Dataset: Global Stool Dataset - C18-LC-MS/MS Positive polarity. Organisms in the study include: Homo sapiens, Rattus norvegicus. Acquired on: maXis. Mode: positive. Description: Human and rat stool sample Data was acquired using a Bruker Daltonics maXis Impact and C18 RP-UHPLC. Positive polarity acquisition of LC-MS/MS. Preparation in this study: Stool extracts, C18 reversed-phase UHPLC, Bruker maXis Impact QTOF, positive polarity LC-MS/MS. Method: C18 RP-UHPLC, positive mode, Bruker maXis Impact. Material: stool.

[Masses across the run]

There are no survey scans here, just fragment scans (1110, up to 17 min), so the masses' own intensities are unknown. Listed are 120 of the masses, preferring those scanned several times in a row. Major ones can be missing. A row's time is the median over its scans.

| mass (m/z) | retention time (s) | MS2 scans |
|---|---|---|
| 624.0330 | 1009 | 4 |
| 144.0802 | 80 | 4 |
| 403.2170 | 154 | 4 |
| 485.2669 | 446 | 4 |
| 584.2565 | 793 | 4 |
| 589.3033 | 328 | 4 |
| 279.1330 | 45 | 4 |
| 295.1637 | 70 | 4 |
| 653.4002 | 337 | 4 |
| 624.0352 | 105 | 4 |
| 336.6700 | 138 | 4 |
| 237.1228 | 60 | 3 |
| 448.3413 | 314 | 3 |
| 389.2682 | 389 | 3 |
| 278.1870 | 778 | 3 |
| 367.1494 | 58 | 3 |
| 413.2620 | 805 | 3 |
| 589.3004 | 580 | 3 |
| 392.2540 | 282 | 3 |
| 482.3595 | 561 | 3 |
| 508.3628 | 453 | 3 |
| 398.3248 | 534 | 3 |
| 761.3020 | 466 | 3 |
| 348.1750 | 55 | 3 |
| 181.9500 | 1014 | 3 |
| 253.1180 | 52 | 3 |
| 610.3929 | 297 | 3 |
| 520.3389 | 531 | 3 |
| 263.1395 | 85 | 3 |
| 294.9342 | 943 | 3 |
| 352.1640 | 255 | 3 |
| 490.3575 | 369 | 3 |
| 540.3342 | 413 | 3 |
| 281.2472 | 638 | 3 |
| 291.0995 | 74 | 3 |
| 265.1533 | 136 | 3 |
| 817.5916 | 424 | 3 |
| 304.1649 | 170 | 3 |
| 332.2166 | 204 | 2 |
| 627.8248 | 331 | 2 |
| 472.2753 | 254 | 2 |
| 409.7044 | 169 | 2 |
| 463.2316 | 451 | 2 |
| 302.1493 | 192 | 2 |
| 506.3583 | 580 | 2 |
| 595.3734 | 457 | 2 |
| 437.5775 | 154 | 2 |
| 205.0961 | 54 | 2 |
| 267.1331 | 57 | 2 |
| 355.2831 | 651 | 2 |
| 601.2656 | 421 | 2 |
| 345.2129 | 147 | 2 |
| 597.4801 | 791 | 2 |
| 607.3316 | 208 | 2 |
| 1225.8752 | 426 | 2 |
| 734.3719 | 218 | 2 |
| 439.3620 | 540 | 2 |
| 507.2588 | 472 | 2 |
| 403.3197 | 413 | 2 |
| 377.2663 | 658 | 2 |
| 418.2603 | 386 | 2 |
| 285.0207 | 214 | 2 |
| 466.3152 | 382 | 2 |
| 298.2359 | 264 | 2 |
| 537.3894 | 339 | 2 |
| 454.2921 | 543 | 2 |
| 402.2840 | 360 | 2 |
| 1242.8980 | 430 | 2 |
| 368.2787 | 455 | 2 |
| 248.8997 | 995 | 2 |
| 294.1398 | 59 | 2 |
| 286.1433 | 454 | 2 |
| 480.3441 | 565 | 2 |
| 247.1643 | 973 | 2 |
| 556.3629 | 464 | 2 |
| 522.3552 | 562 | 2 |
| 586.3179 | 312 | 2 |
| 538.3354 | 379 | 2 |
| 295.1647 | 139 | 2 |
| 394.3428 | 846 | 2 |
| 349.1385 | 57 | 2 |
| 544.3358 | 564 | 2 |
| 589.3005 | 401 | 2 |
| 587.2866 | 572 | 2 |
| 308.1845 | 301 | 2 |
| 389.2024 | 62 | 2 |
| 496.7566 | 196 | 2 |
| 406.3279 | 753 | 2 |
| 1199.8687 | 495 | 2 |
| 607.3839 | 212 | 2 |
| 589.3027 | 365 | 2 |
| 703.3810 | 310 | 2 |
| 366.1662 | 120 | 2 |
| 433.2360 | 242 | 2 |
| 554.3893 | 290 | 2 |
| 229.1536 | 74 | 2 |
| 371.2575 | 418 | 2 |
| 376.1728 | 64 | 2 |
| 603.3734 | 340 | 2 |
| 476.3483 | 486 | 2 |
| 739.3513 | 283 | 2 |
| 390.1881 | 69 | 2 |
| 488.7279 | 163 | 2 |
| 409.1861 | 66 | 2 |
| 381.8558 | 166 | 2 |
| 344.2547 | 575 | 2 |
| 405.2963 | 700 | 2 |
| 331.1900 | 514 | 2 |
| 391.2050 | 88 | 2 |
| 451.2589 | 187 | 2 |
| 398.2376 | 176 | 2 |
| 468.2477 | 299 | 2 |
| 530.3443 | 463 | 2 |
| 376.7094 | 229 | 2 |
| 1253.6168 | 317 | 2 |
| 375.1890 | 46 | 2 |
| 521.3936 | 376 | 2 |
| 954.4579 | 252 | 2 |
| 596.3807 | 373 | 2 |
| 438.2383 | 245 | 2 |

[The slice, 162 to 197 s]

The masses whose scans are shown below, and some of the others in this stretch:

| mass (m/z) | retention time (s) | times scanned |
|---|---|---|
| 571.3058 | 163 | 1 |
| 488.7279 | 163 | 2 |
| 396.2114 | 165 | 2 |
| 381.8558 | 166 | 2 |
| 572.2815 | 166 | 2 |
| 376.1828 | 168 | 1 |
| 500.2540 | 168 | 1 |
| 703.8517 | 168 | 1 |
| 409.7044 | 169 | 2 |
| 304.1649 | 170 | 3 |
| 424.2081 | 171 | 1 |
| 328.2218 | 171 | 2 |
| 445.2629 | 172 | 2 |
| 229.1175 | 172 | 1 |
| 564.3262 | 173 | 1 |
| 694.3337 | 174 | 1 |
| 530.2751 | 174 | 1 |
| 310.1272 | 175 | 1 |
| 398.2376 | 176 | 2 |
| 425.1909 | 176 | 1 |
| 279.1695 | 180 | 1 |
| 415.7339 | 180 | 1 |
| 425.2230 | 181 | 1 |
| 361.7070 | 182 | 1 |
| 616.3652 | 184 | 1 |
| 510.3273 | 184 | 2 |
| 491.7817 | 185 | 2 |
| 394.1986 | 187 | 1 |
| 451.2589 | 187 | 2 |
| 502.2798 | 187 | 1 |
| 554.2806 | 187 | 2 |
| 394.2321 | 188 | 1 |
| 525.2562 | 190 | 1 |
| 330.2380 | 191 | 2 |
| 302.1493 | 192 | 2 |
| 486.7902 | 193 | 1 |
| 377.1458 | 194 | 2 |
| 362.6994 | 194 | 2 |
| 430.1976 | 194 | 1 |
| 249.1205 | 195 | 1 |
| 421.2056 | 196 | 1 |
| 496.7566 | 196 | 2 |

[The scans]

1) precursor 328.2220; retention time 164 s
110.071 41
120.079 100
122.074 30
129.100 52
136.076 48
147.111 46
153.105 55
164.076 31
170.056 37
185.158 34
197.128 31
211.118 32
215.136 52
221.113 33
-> Composition C16H30N3O4+; not identified further. This scan alone may not settle the call. Much of the strong signal is not assigned to this ion.

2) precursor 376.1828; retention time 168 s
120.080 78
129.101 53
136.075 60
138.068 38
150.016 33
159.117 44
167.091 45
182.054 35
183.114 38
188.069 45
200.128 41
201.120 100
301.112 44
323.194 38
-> Fragments with one fitting formula: 159.117 C12H15+, 120.080 C8H10N+.

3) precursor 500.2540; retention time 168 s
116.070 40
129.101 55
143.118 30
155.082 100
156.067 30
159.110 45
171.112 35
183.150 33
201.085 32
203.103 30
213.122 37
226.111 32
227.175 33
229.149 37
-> Fragments with one fitting formula: 143.118 C7H15N2O+, 116.070 C5H10NO2+.

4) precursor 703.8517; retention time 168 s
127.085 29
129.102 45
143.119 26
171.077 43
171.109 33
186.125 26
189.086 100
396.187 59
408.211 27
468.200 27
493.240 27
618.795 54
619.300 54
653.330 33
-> Fragments with one fitting formula: 129.102 C6H13N2O+.

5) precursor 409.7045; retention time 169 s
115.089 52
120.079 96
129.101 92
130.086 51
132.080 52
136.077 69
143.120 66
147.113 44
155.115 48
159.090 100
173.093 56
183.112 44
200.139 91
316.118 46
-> Fragments with one fitting formula: 159.090 C10H11N2+, 132.080 C9H10N+, 130.086 C6H12NO2+.

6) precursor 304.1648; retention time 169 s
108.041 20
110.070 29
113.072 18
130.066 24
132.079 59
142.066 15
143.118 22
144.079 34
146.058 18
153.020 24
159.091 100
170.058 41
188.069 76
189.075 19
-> Likely Val-trp, CC(C)C(N)C(=O)NC(Cc1c[nH]c2ccccc12)C(=O)O or a close isomer (C16H21N3O3, [M+H]+). Class: Carboxylic acids and derivatives.
Candidates for C16H21N3O3 [M+H]+, with the chance of each: Val-trp, CC(C)C(N)C(=O)NC(Cc1c[nH]c2ccccc12)C(=O)O (0.31) | tryptophylvaline, CC(C)C(NC(=O)C(N)Cc1c[nH]c2ccccc12)C(=O)O (0.11) | 2-(2-aminopentanoylamino)-3-(1H-indol-3-yl)propanoic acid, CCCC(N)C(=O)NC(Cc1c[nH]c2ccccc12)C(=O)O (0.04) | not listed (0.54)
Peaks: 110.070 C5H8N3+ | 132.079 C9H10N+ | 143.118 C7H15N2O+ | 144.079 C10H10N+ | 159.091 C10H11N2+ | 188.069 C11H10NO2+

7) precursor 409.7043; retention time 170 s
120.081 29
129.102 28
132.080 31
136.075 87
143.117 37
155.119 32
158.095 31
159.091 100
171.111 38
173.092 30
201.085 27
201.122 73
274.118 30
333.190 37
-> Fragments with one fitting formula: 159.091 C10H11N2+, 158.095 C11H12N+, 136.075 C8H10NO+, 132.080 C9H10N+, 120.081 C8H10N+.

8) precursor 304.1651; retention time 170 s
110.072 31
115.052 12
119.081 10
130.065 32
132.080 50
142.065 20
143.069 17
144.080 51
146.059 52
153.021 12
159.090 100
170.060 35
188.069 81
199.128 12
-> Ion C16H22N3O3+, likely [M+H]+ of C16H21N3O3; structure open. This scan alone may not settle the call.
Candidates for C16H21N3O3 [M+H]+, with the chance of each: 2-(2-aminopentanoylamino)-3-(1H-indol-3-yl)propanoic acid, CCCC(N)C(=O)NC(Cc1c[nH]c2ccccc12)C(=O)O (0.12) | Val-trp, CC(C)C(N)C(=O)NC(Cc1c[nH]c2ccccc12)C(=O)O (0.11) | tryptophylvaline, CC(C)C(NC(=O)C(N)Cc1c[nH]c2ccccc12)C(=O)O (0.10) | not listed (0.67)
Peaks: 119.081 C4H11N2O2+ | 130.065 C9H8N+ | 132.080 C9H10N+ | 142.065 C10H8N+ | 143.069 C7H11O3+ | 144.080 C10H10N+ | 146.059 C9H8NO+ | 159.090 C10H11N2+ | 170.060 C11H8NO+ | 188.069 C11H10NO2+

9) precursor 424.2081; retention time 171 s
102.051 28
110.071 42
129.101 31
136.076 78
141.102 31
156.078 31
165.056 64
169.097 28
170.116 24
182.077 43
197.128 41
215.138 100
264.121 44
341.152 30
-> Ion C20H30N3O7+, likely [M+H]+ of C20H29N3O7; structure open. This scan alone may not settle the call.
Candidates for C20H29N3O7 [M+H]+, with the chance of each: Glu-Leu-Tyr, CC(C)CC(NC(=O)C(N)CCC(=O)O)C(=O)NC(Cc1ccc(O)cc1)C(=O)O (0.25) | Leu-Glu-Tyr, CC(C)CC(N)C(=O)NC(CCC(=O)O)C(=O)NC(Cc1ccc(O)cc1)C(=O)O (0.10) | Ile-Glu-Tyr, CCC(C)C(N)C(=O)NC(CCC(=O)O)C(=O)NC(Cc1ccc(O)cc1)C(=O)O (0.05) | Glu-Ile-Tyr, CCC(C)C(NC(=O)C(N)CCC(=O)O)C(=O)NC(Cc1ccc(O)cc1)C(=O)O (0.04) | not listed (0.56)
Peaks: 110.071 C5H8N3+ | 129.101 C6H13N2O+ | 136.076 C8H10NO+ | 141.102 C7H13N2O+ | 165.056 C12H7N+• | 169.097 C8H13N2O2+ | 170.116 C9H16NO2+ | 182.077 C4H12N3O5+ | 197.128 C10H17N2O2+ | 215.138 C10H19N2O3+ | 264.121 C14H18NO4+

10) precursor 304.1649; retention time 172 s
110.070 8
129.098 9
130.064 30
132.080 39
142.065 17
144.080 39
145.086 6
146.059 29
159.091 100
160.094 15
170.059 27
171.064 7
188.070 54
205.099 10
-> [M+H]+ of C16H21N3O3; a weak lead is Val-trp, CC(C)C(N)C(=O)NC(Cc1c[nH]c2ccccc12)C(=O)O or something close to it. Class: Carboxylic acids and derivatives.
Peaks: 110.070 C5H8N3+ | 130.064 C9H8N+ | 132.080 C9H10N+ | 142.065 C10H8N+ | 144.080 C10H10N+ | 146.059 C9H8NO+ | 159.091 C10H11N2+ | 170.059 C11H8NO+ | 188.070 C11H10NO2+

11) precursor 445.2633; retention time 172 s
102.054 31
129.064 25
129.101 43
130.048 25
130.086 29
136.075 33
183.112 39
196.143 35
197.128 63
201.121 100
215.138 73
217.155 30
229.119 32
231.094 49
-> Fragments with one fitting formula: 130.086 C6H12NO2+, 102.054 C4H8NO2+.

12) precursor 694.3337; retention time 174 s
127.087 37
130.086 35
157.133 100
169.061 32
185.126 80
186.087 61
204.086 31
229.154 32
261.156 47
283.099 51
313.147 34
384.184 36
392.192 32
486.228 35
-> Fragments with one fitting formula: 157.133 C8H17N2O+, 130.086 C6H12NO2+, 127.087 C6H11N2O+.

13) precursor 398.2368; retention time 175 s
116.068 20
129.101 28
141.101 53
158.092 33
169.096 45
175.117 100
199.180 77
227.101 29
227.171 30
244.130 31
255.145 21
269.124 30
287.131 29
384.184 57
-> No annotation.

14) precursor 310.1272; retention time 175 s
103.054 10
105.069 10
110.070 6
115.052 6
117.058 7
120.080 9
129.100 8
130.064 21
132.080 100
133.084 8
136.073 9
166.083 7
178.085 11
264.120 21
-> Ion C15H20NO6+, likely [M+H]+ of C15H19NO6; structure open. Class: Carboxylic acids and derivatives.
Peaks: 103.054 C8H7+ | 105.069 C8H9+ | 120.080 C8H10N+ | 130.064 C9H8N+ | 132.080 C9H10N+ | 178.085 C10H12NO2+ | 264.120 C14H18NO4+ loss of CH2O2

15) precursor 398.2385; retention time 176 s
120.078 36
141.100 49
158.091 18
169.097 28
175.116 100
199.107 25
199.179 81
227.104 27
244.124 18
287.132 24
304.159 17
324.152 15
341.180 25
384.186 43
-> No annotation.

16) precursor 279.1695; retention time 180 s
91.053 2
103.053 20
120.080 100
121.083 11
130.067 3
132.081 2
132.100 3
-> Composition C15H23N2O3+; not identified further. Class: Carboxylic acids and derivatives.
Peaks: 103.053 C8H7+ | 120.080 C8H10N+

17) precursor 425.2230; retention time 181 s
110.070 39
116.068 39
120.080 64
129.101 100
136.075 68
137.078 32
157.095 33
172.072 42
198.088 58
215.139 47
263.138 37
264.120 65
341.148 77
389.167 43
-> Fragments with one fitting formula: 120.080 C8H10N+.

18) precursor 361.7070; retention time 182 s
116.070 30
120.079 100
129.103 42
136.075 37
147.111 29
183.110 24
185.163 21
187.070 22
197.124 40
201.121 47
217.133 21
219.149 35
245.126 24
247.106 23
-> Fragments with one fitting formula: 147.111 C6H15N2O2+, 120.079 C8H10N+, 116.070 C5H10NO2+.

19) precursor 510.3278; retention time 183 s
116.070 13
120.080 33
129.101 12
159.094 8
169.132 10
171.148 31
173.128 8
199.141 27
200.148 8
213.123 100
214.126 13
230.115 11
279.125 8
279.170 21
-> Ion formula probably C25H44N5O6+.
Candidates for C25H43N5O6 [M+H]+, with the chance of each: CC(C)C(N)C(=O)NC(C(=O)NC(C(=O)N1CCCC1C(=O)N1CCCC1C(=O)O)C(C)C)C(C)C (0.10) | CC(C)CC(N)C(=O)NC(C)C(=O)NC(CC(C)C)C(=O)N1CCCC1C(=O)N1CCCC1C(=O)O (0.04) | not listed (0.86)
Peaks: 116.070 C5H10NO2+ | 120.080 C8H10N+ | 129.101 C6H13N2O+ | 169.132 C9H17N2O+ | 171.148 C9H19N2O+ | 173.128 C8H17N2O2+ | 213.123 C10H17N2O3+ | 230.115 C14H16NO2+ | 279.170 C15H23N2O3+

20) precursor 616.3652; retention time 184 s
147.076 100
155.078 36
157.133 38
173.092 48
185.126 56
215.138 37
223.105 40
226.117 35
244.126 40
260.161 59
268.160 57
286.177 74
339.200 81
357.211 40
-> Ion formula probably C27H50N7O9+.
Peaks: 147.076 C5H11N2O3+ | 155.078 C5H9N5O+• | 157.133 C8H17N2O+ | 173.092 C7H13N2O3+ | 215.138 C10H19N2O3+ | 226.117 C10H16N3O3+ | 244.126 C8H16N6O3+• | 268.160 C8H22N5O5+

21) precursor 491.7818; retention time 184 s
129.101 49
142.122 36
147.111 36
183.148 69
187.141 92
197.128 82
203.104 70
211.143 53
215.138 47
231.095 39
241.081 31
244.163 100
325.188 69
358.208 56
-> Fragments with one fitting formula: 147.111 C6H15N2O2+.

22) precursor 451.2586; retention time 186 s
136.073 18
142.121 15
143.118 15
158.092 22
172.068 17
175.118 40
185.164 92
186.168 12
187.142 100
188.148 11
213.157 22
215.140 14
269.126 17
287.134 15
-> Unassigned.

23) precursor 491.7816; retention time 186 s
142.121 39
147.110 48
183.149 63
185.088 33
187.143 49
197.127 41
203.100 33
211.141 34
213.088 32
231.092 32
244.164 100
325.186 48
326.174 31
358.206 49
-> Not annotated.

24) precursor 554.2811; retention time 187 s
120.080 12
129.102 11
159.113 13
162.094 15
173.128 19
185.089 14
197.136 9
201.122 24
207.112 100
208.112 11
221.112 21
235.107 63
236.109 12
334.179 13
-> Fragments with one fitting formula: 129.102 C6H13N2O+, 120.080 C8H10N+.

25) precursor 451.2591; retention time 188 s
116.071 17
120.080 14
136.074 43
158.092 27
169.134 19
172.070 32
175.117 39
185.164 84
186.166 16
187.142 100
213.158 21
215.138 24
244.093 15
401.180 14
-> Fragments with one fitting formula: 172.070 C6H10N3O3+, 120.080 C8H10N+, 116.071 C5H10NO2+.

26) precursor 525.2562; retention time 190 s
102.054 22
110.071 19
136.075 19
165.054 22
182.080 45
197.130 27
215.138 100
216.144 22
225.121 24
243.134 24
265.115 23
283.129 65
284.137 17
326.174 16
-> Fragments with one fitting formula: 102.054 C4H8NO2+.

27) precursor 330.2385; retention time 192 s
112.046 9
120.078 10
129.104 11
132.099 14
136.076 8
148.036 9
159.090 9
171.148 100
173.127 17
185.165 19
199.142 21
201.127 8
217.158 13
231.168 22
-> Ion C16H32N3O4+, likely [M+H]+ of C16H31N3O4; structure open.
Candidates for C16H31N3O4 [M+H]+, with the chance of each: Val-Val-Ile, CCC(C)C(NC(=O)C(NC(=O)C(N)C(C)C)C(C)C)C(=O)O (0.16) | COC(=O)C(NC(=O)C(NC(=O)C(N)C(C)C)C(C)C)C(C)C (0.04) | not listed (0.80)
Peaks: 159.090 C10H11N2+ | 171.148 C9H19N2O+ | 173.127 C8H17N2O2+ | 185.165 C10H21N2O+ | 199.142 C10H19N2O2+ | 201.127 C14H17O+ | 217.158 C15H21O+ | 231.168 C11H23N2O3+ loss of C5H9NO

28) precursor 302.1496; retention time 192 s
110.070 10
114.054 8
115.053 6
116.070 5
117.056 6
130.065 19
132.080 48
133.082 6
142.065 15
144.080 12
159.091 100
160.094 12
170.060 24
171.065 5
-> Likely trp-pro, NC(Cc1c[nH]c2ccccc12)C(=O)N1CCCC1C(=O)O or a close isomer (C16H19N3O3, [M+H]+). Class: Carboxylic acids and derivatives.
Peaks: 110.070 C5H8N3+ | 114.054 C5H8NO2+ | 115.053 C9H7+ | 116.070 C5H10NO2+ | 130.065 C9H8N+ | 132.080 C9H10N+ | 142.065 C10H8N+ | 144.080 C10H10N+ | 159.091 C10H11N2+ | 170.060 C11H8NO+

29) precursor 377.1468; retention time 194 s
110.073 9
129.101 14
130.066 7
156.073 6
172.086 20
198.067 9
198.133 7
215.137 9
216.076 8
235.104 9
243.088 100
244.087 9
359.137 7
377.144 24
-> Likely Riboflavin, Cc1cc2nc3c(=O)[nH]c(=O)nc-3n(CC(O)C(O)C(O)CO)c2cc1C (C17H20N4O6, [M+H]+). Class: Pteridines and derivatives.
Candidates for C17H20N4O6 [M+H]+, with the chance of each: Riboflavin, Cc1cc2nc3c(=O)[nH]c(=O)nc-3n(CC(O)C(O)C(O)CO)c2cc1C (0.75) | Cc1cc2nc(-c3nnco3)c(=O)n(CC(O)C(O)C(O)CO)c2cc1C (0.06) | Cc1cc2nc3[nH]c(=O)n(CC(O)C(O)C(O)CO)c(=O)c3nc2cc1C (0.05) | Cc1cccc2c1nc1c(=O)n(C)c(=O)nc-1n2CC(O)C(O)C(O)CO (0.05) | not listed (0.09)
Peaks: 129.101 C6H13N2O+ | 172.086 C10H10N3+ | 216.076 C11H10N3O2+ | 377.144 C17H21N4O6+ (precursor)

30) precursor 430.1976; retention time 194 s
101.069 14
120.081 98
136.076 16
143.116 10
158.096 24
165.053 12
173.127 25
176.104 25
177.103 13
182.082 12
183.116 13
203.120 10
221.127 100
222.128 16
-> Fragments with one fitting formula: 158.096 C11H12N+, 120.081 C8H10N+.

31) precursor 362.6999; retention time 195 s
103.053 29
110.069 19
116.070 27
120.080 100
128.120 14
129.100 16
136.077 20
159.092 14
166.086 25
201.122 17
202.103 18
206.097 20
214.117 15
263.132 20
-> Fragments with one fitting formula: 120.080 C8H10N+, 116.070 C5H10NO2+, 103.053 C8H7+.

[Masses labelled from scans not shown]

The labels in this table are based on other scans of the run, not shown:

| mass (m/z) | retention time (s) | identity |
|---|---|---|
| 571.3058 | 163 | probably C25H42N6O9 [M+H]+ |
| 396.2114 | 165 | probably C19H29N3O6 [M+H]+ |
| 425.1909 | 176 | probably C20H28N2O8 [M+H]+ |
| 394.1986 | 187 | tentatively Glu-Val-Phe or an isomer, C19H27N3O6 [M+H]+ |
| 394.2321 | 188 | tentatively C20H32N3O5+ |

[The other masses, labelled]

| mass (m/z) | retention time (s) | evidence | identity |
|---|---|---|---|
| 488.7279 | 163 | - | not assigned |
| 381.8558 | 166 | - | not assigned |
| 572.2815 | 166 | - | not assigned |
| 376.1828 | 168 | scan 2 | not assigned |
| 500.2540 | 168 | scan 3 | not assigned |
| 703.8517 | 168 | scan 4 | not assigned |
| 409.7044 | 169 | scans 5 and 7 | not assigned |
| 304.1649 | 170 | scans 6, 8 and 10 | likely Val-trp or an isomer, C16H21N3O3 [M+H]+ |
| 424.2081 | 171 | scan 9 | probably C20H29N3O7 [M+H]+ |
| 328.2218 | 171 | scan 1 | probably C16H30N3O4+ (the spectrum may be mixed) |
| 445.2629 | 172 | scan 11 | not assigned |
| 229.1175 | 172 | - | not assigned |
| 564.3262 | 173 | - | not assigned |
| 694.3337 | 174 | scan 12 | not assigned |
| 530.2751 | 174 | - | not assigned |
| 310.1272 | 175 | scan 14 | probably C15H19NO6 [M+H]+ |
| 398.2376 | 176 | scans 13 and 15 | not assigned |
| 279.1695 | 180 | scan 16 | C15H23N2O3+ |
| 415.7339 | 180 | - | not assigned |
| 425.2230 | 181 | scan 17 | not assigned |
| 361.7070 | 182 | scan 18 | not assigned |
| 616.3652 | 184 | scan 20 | tentatively C27H50N7O9+ |
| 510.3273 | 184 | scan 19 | tentatively C25H44N5O6+ |
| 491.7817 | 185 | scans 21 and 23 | not assigned |
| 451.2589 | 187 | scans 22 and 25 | not assigned |
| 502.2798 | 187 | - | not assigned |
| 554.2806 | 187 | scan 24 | not assigned |
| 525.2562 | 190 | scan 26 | not assigned |
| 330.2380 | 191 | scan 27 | probably C16H31N3O4 [M+H]+ |
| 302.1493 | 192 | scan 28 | likely trp-pro or an isomer, C16H19N3O3 [M+H]+ |
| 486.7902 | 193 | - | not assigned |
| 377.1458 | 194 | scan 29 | likely Riboflavin, C17H20N4O6 [M+H]+ |
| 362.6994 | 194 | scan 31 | not assigned |
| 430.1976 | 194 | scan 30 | not assigned |
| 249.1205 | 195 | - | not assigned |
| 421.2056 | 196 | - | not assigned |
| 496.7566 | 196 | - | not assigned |